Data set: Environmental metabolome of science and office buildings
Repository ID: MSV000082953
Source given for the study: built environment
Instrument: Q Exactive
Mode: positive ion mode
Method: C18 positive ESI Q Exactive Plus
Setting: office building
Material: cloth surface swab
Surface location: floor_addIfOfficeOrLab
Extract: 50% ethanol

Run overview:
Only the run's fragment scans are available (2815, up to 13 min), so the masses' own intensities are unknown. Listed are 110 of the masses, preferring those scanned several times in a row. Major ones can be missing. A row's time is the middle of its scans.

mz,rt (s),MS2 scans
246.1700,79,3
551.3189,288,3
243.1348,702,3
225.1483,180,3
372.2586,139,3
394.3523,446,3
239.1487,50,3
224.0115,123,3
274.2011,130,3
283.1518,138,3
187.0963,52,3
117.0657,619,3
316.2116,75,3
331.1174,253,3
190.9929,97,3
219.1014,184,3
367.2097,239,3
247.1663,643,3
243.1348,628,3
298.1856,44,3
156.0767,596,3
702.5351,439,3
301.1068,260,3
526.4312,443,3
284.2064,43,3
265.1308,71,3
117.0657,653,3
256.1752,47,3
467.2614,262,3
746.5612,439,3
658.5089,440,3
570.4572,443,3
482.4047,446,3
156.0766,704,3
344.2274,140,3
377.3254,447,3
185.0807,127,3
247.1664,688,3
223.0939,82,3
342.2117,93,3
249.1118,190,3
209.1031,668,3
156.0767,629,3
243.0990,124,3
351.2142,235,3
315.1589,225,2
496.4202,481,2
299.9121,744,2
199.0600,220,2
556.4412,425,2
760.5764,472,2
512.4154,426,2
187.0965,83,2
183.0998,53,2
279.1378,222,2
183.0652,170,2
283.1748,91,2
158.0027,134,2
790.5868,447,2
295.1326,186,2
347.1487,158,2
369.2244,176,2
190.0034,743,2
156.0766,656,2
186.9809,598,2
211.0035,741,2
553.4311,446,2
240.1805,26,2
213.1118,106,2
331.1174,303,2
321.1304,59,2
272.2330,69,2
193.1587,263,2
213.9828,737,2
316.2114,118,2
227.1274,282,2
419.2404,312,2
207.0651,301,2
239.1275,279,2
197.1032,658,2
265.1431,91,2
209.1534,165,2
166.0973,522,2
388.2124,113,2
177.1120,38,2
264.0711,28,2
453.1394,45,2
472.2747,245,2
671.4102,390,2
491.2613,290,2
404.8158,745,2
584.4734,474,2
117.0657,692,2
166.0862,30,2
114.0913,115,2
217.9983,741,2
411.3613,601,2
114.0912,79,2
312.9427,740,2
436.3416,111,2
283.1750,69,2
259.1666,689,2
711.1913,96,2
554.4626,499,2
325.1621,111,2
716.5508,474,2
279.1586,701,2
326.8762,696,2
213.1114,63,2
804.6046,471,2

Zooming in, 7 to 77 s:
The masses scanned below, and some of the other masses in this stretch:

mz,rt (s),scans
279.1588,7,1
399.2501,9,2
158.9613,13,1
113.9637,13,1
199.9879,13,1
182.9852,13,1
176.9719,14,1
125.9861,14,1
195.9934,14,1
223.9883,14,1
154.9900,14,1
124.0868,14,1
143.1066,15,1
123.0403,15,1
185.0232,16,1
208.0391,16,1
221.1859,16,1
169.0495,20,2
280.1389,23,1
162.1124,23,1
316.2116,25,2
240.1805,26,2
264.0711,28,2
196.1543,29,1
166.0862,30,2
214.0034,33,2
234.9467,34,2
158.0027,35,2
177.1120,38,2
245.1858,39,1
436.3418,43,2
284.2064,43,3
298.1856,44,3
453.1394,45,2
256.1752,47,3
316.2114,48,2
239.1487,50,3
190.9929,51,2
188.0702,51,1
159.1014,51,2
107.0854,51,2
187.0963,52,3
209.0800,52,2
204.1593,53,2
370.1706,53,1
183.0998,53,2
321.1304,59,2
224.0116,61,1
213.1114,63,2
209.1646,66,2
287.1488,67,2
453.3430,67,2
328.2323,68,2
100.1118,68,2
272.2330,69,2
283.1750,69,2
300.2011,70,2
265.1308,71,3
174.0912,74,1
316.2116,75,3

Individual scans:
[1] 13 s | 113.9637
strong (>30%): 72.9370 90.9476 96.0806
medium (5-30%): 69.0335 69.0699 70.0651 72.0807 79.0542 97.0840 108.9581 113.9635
Probably not a sample metabolite as such: iron adduct ion, FeC2H4NO+. This scan alone may not settle the call. Estimated probability 0.95.

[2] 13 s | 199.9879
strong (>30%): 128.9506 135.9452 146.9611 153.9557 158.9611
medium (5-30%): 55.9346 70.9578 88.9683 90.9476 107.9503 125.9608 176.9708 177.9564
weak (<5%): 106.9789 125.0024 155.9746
Reads as inorganic or metal-containing ion. Estimated probability 0.80.

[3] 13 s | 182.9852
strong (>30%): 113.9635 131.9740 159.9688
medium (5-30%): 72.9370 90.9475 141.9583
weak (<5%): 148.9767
Reads as inorganic or metal-containing ion. Estimated probability 0.80.

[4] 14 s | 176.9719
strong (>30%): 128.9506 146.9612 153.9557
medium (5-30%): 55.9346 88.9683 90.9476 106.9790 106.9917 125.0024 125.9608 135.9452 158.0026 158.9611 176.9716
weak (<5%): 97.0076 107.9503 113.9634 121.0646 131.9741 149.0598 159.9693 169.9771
Reads as inorganic or metal-containing ion. Estimated probability 0.80.

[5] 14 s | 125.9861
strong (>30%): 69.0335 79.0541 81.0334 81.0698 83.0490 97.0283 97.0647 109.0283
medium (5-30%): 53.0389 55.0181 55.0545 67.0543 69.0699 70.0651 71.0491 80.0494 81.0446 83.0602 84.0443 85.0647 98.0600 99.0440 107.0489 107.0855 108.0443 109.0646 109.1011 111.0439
Reads as inorganic or metal-containing ion. This scan alone may not settle the call. Estimated probability 0.71.

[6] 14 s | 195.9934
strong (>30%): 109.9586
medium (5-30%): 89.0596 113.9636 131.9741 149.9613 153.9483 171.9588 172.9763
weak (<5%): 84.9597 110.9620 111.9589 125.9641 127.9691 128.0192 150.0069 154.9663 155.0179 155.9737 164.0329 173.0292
Probably not a sample metabolite as such: iron adduct ion, FeC6H8N2O2+. This scan alone may not settle the call. Estimated probability 0.92.

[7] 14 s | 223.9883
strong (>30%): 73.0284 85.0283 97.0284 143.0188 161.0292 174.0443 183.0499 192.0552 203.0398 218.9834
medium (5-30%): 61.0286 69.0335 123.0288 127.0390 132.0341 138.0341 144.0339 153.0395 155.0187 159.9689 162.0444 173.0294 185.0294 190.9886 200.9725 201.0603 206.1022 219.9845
Reads as inorganic or metal-containing ion. This scan alone may not settle the call. Estimated probability 0.78.

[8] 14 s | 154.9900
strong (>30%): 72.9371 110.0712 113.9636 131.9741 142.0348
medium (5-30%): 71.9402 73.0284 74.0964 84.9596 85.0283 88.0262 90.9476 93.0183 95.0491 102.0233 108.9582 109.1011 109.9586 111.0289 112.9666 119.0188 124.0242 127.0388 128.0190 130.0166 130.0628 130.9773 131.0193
Probably not a sample metabolite as such: iron adduct ion, FeC4H7N2O+. This scan alone may not settle the call. Estimated probability 0.93.

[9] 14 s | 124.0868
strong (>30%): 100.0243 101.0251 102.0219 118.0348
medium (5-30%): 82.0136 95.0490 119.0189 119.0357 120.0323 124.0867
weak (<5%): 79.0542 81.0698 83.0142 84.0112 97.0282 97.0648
Tentative composition C6H10N3+. The call may need more than this one scan. Some main peaks are unassigned, so the spectrum may be mixed.

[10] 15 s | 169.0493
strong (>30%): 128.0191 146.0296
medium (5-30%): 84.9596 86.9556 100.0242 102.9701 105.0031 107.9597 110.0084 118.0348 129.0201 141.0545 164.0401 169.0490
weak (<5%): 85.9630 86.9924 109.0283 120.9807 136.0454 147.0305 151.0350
Composition C8H9O4+; not identified further. This scan alone may not settle the call. Some main peaks are unassigned, so the spectrum may be mixed.

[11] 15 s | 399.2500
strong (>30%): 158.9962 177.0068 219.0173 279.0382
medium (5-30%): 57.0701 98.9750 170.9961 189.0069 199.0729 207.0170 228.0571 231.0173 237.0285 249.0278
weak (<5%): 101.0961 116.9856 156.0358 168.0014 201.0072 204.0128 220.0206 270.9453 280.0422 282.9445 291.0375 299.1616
Tentative composition C18H40O7P+. This scan alone may not settle the call. Some main peaks are unassigned, so the spectrum may be mixed.

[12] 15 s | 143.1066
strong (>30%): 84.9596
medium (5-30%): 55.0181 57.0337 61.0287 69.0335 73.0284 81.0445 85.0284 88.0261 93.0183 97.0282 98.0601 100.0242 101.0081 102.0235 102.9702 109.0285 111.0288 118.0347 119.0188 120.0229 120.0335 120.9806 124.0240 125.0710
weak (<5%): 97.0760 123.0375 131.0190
Tentative composition C8H15O2+. Some main peaks are unassigned, so the spectrum may be mixed.

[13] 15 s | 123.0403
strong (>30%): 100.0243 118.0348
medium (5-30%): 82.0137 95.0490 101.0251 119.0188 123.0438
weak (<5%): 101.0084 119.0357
Probably not a sample metabolite as such: magnesium adduct ion, MgC4H7N2O+. Estimated probability 0.82.

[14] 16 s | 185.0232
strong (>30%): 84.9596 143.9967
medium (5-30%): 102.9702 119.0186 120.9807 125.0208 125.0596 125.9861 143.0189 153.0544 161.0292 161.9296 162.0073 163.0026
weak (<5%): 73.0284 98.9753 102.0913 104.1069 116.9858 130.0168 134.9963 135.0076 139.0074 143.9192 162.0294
Probably not a sample metabolite as such: calcium adduct ion, CaC5H9N2O3+. Estimated probability 0.72.

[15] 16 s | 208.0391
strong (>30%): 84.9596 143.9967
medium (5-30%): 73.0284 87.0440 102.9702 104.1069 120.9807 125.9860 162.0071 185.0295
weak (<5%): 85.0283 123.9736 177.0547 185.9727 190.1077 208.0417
Reads as inorganic or metal-containing ion. Estimated probability 0.80.

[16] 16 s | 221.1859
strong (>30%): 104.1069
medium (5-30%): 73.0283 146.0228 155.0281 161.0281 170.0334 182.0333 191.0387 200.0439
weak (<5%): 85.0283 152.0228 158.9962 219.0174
By mass alone: 104.1069 C5H14NO+. Commonly read as 104.1069 (choline), though other structures fit. No confident formula. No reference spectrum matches.

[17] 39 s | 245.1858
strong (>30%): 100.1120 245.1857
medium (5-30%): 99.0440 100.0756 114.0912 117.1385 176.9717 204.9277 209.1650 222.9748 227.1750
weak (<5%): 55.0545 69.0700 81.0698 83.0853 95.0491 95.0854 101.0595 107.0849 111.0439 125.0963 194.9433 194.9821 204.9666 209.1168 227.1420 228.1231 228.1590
C12H25N2O3+; most likely C12H24N2O3 as [M+H]+. No structure assigned. Estimated probability 0.88.
Assigned peaks: 245.1857: C12H25N2O3+ (precursor) | 228.1590: C12H22NO3+ (loss of NH3) | 227.1750: C12H23N2O2+ (loss of H2O) | 209.1650: C12H21N2O+ (loss of 2 H2O) | 125.0963: C8H13O+ (loss of C4H12N2O2) | 117.1385: C6H17N2+ (loss of C6H8O3) | 114.0912: C6H12NO+ (loss of C6H13NO2) | 111.0439: C6H7O2+ | 107.0849: C8H11+ | 101.0595: C5H9O2+ (loss of C7H16N2O) | 100.1120: C6H14N+ (loss of C6H11NO3) | 100.0756: C5H10NO+ (loss of C7H15NO2) | 99.0440: C5H7O2+ (loss of C7H18N2O) | 95.0854: C7H11+ (loss of C5H14N2O3) | 95.0491: C6H7O+ | 83.0853: C6H11+ (loss of C6H14N2O3) | 81.0698: C6H9+ (loss of C6H16N2O3) | 69.0700: C5H9+ (loss of C7H16N2O3) | 55.0545: C4H7+ (loss of C8H18N2O3)

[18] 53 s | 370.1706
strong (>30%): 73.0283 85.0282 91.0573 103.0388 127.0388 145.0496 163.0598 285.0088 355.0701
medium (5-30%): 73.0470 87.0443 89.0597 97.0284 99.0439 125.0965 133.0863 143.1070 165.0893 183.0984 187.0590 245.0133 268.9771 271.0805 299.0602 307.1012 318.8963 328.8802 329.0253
C14H28NO10+; most likely C14H24O10 as [M+NH4]+. No structure assigned. Estimated probability 0.96.
Chance of each structure for C14H24O10 [M+NH4]+: CCOC1OC(COC(=O)CC(C)(O)CC(=O)O)C(O)C(O)C1O 6% | CCOC1OC(CO)C(OC(=O)CC(C)(O)CC(=O)O)C(O)C1O 4% | not listed 90%
Assigned peaks: 307.1012: C12H19O9+ | 271.0805: C12H15O7+ | 187.0590: C8H11O5+ | 163.0598: C6H11O5+ | 145.0496: C6H9O4+ | 143.1070: C8H15O2+ | 133.0863: C6H13O3+ | 127.0388: C6H7O3+ | 125.0965: C8H13O+ | 103.0388: C4H7O3+ | 99.0439: C5H7O2+ | 97.0284: C5H5O2+ | 89.0597: C4H9O2+ | 87.0443: C4H7O2+ | 85.0282: C4H5O2+ | 73.0283: C3H5O2+

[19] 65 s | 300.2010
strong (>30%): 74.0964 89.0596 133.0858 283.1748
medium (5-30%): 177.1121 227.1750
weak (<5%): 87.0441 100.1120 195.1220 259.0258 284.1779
Composition C12H30NO7+; not identified further. Estimated probability 1.00.
Assigned peaks: 283.1748: C12H27O7+ (loss of NH3) | 133.0858: C6H13O3+ | 89.0596: C4H9O2+ | 87.0441: C4H7O2+

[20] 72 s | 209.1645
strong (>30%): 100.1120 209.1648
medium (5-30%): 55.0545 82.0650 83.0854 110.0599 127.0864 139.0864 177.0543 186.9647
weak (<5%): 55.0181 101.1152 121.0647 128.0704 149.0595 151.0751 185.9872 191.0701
Composition C12H21N2O+; not identified further. Estimated probability 1.00.
Assigned peaks: 209.1648: C12H21N2O+ (precursor) | 139.0864: C7H11N2O+ (loss of C5H10) | 127.0864: C6H11N2O+ (loss of C6H10) | 110.0599: C6H8NO+ (loss of C6H13N) | 100.1120: C6H14N+ (loss of C6H7NO) | 83.0854: C6H11+ (loss of C6H10N2O) | 82.0650: C5H8N+ (loss of C7H13NO) | 55.0545: C4H7+ (loss of C8H14N2O) | 55.0181: C3H3O+ (loss of C9H18N2)

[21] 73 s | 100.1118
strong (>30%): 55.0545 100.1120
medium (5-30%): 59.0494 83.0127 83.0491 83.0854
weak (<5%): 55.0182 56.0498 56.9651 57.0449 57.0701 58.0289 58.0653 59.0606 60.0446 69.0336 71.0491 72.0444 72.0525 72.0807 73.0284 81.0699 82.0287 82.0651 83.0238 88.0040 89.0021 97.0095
Composition C6H14N+; not identified further. Estimated probability 1.00.
Assigned peaks: 100.1120: C6H14N+ (precursor) | 83.0854: C6H11+ (loss of NH3) | 72.0807: C4H10N+ (loss of C2H4) | 58.0653: C3H8N+ (loss of C3H6) | 57.0701: C4H9+ (loss of C2H5N) | 56.0498: C3H6N+ (loss of C3H8) | 55.0545: C4H7+ (loss of C2H7N)

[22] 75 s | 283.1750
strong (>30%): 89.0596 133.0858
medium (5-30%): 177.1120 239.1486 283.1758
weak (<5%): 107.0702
Level 2: Hexaethylene glycol | C12H26O7 | [M+H]+ | OCCOCCOCCOCCOCCOCCO.
Assigned peaks: 283.1758: C12H27O7+ (precursor) | 239.1486: C10H23O6+ (loss of C2H4O) | 177.1120: C8H17O4+ (piece *CCOCCOCCOCCO) | 133.0858: C6H13O3+ (piece *CCOCCOCCO) | 89.0596: C4H9O2+ (piece *CCOCCO)

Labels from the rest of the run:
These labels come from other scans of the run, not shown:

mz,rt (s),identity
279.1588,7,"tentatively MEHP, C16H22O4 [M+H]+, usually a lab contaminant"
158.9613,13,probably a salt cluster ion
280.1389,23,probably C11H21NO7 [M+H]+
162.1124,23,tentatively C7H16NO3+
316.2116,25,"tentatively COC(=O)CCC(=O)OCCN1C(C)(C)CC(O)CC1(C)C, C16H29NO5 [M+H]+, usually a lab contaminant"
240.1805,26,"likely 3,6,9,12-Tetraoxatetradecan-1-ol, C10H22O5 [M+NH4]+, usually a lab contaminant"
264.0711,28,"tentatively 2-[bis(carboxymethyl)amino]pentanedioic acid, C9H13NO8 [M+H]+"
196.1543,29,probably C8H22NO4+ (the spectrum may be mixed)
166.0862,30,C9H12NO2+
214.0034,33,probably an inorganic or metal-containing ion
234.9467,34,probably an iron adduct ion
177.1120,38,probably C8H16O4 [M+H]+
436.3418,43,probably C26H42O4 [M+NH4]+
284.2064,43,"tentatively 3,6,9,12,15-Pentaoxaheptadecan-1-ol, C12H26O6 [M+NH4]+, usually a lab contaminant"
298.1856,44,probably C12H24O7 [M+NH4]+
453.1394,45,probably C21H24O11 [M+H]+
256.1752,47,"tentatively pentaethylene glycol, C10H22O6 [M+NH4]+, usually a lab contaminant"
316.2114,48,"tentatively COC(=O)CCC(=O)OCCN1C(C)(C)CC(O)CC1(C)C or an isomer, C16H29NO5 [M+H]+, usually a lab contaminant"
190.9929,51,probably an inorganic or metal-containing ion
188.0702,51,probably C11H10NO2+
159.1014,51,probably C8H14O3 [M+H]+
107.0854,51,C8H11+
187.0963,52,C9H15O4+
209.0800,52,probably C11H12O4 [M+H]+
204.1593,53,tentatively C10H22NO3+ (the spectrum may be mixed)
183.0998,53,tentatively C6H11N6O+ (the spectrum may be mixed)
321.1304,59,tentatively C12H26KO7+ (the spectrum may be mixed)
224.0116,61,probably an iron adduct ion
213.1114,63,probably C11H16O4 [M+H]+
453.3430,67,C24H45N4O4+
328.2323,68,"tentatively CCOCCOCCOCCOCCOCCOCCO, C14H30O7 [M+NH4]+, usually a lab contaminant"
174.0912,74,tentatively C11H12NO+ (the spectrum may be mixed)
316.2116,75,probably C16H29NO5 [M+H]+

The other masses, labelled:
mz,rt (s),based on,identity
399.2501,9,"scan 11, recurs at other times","tentatively C18H40O7P+ (the spectrum may be mixed) (perhaps background, or a peak's tail)"
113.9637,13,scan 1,probably an iron adduct ion
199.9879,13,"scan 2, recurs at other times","probably an inorganic or metal-containing ion (perhaps background, or a peak's tail)"
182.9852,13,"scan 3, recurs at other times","probably an inorganic or metal-containing ion (perhaps background, or a peak's tail)"
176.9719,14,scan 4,probably an inorganic or metal-containing ion
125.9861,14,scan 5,probably an inorganic or metal-containing ion
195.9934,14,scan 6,probably an iron adduct ion
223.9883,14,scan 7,probably an inorganic or metal-containing ion
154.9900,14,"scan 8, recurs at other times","probably an iron adduct ion (perhaps background, or a peak's tail)"
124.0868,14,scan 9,tentatively C6H10N3+ (the spectrum may be mixed)
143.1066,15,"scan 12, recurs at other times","tentatively C8H15O2+ (the spectrum may be mixed) (perhaps background, or a peak's tail)"
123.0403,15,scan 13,probably a magnesium adduct ion
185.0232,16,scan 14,probably a calcium adduct ion
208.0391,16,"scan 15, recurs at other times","probably an inorganic or metal-containing ion (perhaps background, or a peak's tail)"
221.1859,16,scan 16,unlabelled
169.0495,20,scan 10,probably C8H9O4+ (the spectrum may be mixed)
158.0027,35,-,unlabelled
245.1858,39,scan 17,probably C12H24N2O3 [M+H]+
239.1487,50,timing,"probably [M+H]+ of the molecule that gives 256.1752 (tentatively pentaethylene glycol), usually a lab contaminant"
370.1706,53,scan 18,probably C14H24O10 [M+NH4]+
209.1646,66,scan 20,C12H21N2O+
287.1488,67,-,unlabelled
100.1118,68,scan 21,C6H14N+
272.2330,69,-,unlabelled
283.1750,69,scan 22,"putatively Hexaethylene glycol, C12H26O7 [M+H]+, usually a lab contaminant"
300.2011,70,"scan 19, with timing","probably [M+NH4]+ of the molecule that gives 283.1750 (putatively Hexaethylene glycol), usually a lab contaminant"
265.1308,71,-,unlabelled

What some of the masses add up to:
- At 47 s, 2 masses probably come from one molecule, tentatively pentaethylene glycol (C10H22O6), usually a lab contaminant: 256.1752 [M+NH4]+ and 239.1487 [M+H]+.
- At 69 s, 2 masses probably come from one molecule, putatively Hexaethylene glycol (C12H26O7), usually a lab contaminant: 283.1750 [M+H]+ and 300.2011 [M+NH4]+.